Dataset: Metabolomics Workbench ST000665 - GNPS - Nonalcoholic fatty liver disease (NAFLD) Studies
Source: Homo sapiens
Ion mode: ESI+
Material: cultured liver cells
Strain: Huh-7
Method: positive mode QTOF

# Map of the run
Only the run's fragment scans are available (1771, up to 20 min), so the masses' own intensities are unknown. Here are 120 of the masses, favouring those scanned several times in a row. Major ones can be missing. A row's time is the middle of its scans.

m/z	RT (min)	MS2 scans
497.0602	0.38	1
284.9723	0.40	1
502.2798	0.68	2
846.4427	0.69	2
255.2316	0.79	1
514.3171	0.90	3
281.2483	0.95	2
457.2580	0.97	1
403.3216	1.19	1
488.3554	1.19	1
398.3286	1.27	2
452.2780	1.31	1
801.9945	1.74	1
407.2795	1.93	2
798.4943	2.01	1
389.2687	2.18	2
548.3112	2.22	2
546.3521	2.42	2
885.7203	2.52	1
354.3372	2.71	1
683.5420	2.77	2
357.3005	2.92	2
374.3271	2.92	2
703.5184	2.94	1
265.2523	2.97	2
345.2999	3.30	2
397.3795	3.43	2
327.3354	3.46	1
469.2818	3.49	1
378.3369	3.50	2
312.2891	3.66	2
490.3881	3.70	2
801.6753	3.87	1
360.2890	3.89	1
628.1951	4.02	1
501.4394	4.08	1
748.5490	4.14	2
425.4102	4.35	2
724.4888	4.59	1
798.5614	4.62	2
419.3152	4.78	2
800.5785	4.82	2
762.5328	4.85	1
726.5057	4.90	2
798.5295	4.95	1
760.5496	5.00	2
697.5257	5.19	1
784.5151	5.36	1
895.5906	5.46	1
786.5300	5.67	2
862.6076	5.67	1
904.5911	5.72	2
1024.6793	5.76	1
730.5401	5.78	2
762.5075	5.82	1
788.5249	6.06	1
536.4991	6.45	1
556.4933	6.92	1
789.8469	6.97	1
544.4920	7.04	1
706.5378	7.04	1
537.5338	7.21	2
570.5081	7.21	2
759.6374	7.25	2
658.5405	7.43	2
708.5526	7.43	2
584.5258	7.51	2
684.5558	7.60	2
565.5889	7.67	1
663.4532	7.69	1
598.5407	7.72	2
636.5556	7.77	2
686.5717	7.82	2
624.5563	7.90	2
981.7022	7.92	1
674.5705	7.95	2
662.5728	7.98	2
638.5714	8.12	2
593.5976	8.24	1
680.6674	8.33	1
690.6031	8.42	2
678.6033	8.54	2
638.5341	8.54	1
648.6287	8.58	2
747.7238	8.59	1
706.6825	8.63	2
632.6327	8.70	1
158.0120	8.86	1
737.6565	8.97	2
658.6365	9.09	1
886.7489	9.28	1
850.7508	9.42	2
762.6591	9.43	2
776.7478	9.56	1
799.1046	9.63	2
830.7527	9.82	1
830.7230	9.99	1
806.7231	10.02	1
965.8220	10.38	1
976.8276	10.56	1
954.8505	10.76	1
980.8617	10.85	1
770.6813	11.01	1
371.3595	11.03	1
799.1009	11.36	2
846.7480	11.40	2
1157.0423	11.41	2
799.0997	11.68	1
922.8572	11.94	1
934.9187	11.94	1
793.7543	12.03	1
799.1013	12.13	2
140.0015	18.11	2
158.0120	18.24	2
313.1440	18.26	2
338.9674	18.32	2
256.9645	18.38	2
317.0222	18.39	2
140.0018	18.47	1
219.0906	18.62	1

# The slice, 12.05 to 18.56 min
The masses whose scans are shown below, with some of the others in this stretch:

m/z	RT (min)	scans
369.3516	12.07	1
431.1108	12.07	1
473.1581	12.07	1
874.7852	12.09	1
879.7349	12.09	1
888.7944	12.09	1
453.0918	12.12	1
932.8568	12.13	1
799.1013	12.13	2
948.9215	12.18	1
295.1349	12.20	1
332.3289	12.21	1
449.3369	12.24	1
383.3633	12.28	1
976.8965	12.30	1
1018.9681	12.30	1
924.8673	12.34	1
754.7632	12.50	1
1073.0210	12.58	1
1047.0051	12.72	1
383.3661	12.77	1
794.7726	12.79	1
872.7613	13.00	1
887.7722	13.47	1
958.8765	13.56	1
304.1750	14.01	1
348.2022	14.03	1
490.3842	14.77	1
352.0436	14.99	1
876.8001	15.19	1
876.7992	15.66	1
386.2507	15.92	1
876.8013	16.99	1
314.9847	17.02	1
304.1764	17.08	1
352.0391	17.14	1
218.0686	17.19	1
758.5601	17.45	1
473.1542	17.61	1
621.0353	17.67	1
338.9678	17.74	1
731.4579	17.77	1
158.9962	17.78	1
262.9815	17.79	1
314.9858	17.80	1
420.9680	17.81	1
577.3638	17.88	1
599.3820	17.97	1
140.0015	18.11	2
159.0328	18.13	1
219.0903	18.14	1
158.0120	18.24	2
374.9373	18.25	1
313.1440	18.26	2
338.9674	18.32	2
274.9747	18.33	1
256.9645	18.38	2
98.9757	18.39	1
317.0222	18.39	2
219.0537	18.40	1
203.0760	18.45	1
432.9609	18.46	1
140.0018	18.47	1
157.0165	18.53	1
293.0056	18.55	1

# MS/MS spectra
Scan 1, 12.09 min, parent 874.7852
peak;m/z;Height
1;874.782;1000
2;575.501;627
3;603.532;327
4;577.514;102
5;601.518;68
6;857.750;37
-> [M+NH4]+ of TG 52:3, C55H100O6 (rule-based lipid annotation).
Annotated peaks: 575.501: C37H67O4+ | 601.518: C39H69O4+ | 603.532: C39H71O4+ | 874.782: precursor

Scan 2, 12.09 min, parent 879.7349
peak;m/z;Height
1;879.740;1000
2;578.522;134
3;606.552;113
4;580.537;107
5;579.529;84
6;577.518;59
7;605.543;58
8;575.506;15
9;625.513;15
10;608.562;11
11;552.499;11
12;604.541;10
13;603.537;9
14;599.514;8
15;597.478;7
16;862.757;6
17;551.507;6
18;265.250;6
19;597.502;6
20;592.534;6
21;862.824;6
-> Appears at about the same time as scan 1, and the two masses fit one molecule, C55H100O6, as [M+NH4]+ there and [M+Na]+ here. So this ion is probably C55H100NaO6+.

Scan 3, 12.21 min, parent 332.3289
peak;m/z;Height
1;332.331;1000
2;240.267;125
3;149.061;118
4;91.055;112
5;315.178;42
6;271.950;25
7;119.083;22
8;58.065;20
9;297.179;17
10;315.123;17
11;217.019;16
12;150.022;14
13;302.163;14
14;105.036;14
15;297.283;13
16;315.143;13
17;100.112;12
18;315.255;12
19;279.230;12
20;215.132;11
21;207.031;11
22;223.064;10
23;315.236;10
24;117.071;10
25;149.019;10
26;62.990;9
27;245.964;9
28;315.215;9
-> [M]+ of C23H42N; probably Benzyl-dimethyl-tetradecylammonium, CCCCCCCCCCCCCC[N+](C)(C)Cc1ccccc1 or a near isomer.

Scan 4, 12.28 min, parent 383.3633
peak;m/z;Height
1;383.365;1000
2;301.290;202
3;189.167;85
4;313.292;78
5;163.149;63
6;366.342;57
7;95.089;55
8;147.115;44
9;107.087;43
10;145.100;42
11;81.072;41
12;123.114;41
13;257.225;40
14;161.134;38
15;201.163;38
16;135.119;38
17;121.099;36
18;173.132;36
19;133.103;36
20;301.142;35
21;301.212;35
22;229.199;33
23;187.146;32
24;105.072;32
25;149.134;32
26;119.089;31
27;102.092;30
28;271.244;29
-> Fragments with one fitting formula: 163.149 C12H19+, 149.134 C11H17+, 107.087 C8H11+, 102.092 C5H12NO+.

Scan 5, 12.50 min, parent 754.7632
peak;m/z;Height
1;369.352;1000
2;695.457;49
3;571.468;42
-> Ranked ion formulas (unconfirmed): C48H100NO4+, score 0.72.

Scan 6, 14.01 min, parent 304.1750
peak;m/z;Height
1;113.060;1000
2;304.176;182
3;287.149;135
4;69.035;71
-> [M+NH4]+ of C14H22O6; a weak lead is C=C(C)C(=O)OCCOCCOCCOC(=O)C(=C)C or something close to it. (p = 0.52). Likely class: Carboxylic acids and derivatives.
Annotated peaks: 113.060: C6H9O2+ | 287.149: C14H23O6+ (loss of NH3) | 304.176: precursor
Candidates for C14H22O6 [M+NH4]+, with the chance of each: C=C(C)C(=O)OCCOCCOCCOC(=O)C(=C)C (47%) | not listed (53%)

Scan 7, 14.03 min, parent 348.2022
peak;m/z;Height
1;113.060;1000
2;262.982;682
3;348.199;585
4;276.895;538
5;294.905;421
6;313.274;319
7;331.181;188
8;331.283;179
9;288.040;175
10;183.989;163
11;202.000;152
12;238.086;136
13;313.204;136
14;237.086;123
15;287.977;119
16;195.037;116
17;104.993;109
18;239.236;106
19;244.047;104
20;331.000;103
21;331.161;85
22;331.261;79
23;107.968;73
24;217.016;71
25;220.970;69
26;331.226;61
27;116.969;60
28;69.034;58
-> [M+NH4]+ of C16H26O7; a weak lead is Tetraethylene glycol dimethacrylate, C=C(C)C(=O)OCCOCCOCCOCCOC(=O)C(=C)C or something close to it. Much of the strong signal is not assigned to this ion.

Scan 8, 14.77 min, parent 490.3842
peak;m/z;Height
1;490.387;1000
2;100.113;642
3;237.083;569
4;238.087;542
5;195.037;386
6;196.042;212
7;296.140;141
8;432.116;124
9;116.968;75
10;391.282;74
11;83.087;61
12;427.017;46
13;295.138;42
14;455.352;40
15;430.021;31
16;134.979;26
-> Fragments with one fitting formula: 100.113 C6H14N+, 83.087 C6H11+.

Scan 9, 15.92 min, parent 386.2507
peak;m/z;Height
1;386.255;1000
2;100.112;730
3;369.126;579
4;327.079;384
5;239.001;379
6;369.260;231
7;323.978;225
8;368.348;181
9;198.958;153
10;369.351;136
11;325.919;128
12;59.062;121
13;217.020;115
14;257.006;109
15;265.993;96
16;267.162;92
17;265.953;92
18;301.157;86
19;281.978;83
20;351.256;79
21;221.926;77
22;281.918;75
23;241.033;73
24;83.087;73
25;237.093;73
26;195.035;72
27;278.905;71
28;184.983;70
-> Fragments with one fitting formula: 100.112 C6H14N+, 83.087 C6H11+.

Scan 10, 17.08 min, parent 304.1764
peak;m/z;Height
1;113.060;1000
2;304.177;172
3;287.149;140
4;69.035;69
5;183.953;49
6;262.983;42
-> [M+NH4]+ of C14H22O6; a weak lead is C=C(C)C(=O)OCCOCCOCCOC(=O)C(=C)C or something close to it. (p = 0.52). Likely class: Carboxylic acids and derivatives.
Annotated peaks: 113.060: C6H9O2+ | 287.149: C14H23O6+ (loss of NH3) | 304.177: precursor
Candidates for C14H22O6 [M+NH4]+, with the chance of each: C=C(C)C(=O)OCCOCCOCCOC(=O)C(=C)C (47%) | not listed (53%)

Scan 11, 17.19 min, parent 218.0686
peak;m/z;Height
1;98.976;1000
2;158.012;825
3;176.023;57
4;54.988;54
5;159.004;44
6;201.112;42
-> Probably not a sample metabolite as such: calcium adduct ion, CaC5H17NO4Na+. (p = 0.55)

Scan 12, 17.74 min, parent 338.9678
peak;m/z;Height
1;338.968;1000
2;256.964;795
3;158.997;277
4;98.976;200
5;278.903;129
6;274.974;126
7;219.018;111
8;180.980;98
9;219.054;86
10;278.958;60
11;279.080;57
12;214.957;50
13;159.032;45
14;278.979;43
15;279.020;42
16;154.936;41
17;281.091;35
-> Likely inorganic or metal-containing ion. (p = 0.80)

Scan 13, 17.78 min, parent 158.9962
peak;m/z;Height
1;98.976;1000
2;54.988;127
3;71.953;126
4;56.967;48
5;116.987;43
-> Likely inorganic or metal-containing ion. (p = 0.80)

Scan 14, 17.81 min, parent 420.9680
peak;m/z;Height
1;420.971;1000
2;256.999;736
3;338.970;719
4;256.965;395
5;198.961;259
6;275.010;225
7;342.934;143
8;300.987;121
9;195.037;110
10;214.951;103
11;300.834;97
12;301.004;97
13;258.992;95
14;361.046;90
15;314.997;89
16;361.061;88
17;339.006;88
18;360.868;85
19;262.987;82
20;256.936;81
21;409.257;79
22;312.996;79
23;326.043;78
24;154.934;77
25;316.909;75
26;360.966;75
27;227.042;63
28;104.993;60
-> Likely inorganic or metal-containing ion. (p = 0.80)

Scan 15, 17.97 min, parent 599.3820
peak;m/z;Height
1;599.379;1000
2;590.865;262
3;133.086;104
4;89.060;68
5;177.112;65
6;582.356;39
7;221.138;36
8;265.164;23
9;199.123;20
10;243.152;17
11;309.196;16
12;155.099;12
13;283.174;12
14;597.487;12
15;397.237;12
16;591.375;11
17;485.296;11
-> Precursor loses NH3 to 582.356. Fragments with one fitting formula: 89.060 C4H9O2+. Often a marker: 89.060 (polyethylene glycol unit); isomers are possible.

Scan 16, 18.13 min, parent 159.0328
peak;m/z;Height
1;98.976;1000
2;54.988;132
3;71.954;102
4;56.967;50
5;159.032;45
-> Likely inorganic or metal-containing ion. (p = 0.80)

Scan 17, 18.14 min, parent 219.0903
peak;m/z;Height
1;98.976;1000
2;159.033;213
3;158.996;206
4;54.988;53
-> Likely metal adduct ion. (p = 0.71)

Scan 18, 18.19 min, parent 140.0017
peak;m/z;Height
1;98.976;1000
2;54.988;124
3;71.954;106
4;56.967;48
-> Likely inorganic or metal-containing ion. (p = 0.80)

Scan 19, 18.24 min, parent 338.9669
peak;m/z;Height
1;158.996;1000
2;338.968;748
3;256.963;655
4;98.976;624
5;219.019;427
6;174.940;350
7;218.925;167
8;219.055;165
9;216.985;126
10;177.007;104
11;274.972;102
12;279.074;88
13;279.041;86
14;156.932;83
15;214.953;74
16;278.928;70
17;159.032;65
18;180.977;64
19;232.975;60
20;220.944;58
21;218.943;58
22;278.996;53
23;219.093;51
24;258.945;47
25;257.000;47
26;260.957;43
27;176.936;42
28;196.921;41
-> Likely inorganic or metal-containing ion. (p = 0.80)

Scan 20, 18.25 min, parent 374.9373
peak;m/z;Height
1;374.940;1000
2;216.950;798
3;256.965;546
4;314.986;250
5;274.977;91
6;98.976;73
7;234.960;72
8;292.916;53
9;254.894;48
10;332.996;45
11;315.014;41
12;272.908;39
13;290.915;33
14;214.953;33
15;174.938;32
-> Likely inorganic or metal-containing ion. (p = 0.80)

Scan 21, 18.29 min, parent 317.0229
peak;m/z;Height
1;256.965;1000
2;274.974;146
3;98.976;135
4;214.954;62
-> Likely inorganic or metal-containing ion. (p = 0.80)

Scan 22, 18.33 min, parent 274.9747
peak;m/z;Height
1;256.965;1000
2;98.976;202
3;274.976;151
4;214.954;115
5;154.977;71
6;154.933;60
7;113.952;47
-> Likely inorganic or metal-containing ion. (p = 0.80)

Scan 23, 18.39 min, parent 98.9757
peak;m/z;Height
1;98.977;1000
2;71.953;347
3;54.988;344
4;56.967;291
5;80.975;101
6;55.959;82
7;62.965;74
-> Likely inorganic or metal-containing ion. (p = 0.80)

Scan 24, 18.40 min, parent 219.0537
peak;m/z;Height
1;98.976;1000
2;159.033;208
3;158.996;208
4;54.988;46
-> Likely metal adduct ion. (p = 0.60)

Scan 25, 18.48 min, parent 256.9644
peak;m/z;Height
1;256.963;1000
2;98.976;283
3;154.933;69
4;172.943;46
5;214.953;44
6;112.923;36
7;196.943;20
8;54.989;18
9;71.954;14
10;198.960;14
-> Likely inorganic or metal-containing ion. (p = 0.80)

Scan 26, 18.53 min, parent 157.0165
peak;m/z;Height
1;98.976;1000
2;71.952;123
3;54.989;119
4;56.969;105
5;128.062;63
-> Likely inorganic or metal-containing ion. (p = 0.80)

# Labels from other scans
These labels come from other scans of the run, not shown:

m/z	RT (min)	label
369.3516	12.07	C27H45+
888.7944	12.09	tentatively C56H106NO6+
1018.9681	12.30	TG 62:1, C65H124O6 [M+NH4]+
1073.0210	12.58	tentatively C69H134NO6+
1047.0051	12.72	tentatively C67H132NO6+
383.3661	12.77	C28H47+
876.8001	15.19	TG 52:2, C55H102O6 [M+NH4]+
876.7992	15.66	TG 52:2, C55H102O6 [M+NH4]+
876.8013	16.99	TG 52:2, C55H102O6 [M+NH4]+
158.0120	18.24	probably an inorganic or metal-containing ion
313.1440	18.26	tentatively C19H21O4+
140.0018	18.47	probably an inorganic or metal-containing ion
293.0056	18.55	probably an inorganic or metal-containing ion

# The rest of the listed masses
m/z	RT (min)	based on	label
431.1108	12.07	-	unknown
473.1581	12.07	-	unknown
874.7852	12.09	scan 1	TG 52:3, C55H100O6 [M+NH4]+
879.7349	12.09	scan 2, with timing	probably [M+Na]+ of the molecule that gives 874.7852 (TG 52:3)
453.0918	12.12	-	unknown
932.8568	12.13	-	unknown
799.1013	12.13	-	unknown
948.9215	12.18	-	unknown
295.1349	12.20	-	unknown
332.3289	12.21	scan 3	likely Benzyl-dimethyl-tetradecylammonium or an isomer, C23H42N [M]+, usually a lab contaminant
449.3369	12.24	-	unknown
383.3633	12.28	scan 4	unknown
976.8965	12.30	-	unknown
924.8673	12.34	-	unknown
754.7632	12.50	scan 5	unknown
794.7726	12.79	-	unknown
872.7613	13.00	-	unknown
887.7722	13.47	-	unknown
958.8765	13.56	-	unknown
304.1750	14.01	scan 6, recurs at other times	tentatively C=C(C)C(=O)OCCOCCOCCOC(=O)C(=C)C or an isomer, C14H22O6 [M+NH4]+, usually a lab contaminant (perhaps background, or a peak's tail)
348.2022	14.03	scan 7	tentatively Tetraethylene glycol dimethacrylate or an isomer, C16H26O7 [M+NH4]+ (the spectrum may be mixed), usually a lab contaminant
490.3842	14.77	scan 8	unknown
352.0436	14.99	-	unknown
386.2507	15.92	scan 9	unknown
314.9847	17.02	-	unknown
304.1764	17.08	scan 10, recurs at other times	tentatively C=C(C)C(=O)OCCOCCOCCOC(=O)C(=C)C or an isomer, C14H22O6 [M+NH4]+, usually a lab contaminant (perhaps background, or a peak's tail)
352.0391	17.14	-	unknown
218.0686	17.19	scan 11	probably a calcium adduct ion
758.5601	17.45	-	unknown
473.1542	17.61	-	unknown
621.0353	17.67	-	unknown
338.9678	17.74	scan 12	probably an inorganic or metal-containing ion
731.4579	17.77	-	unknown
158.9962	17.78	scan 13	probably an inorganic or metal-containing ion
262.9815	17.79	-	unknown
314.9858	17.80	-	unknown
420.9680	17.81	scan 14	probably an inorganic or metal-containing ion
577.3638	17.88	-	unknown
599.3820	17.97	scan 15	unknown
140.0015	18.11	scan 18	probably an inorganic or metal-containing ion
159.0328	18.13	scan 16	probably an inorganic or metal-containing ion
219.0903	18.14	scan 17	probably a metal adduct ion
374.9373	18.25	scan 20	probably an inorganic or metal-containing ion
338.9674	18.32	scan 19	probably an inorganic or metal-containing ion
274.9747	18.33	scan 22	probably an inorganic or metal-containing ion
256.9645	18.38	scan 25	probably an inorganic or metal-containing ion
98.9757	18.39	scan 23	probably an inorganic or metal-containing ion
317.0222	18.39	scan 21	probably an inorganic or metal-containing ion
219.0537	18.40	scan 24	probably a metal adduct ion
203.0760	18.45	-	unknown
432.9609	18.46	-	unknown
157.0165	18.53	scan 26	probably an inorganic or metal-containing ion

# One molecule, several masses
- At 12.09 min, 2 masses probably come from one molecule, TG 52:3 (C55H100O6): 874.7852 [M+NH4]+ and 879.7349 [M+Na]+.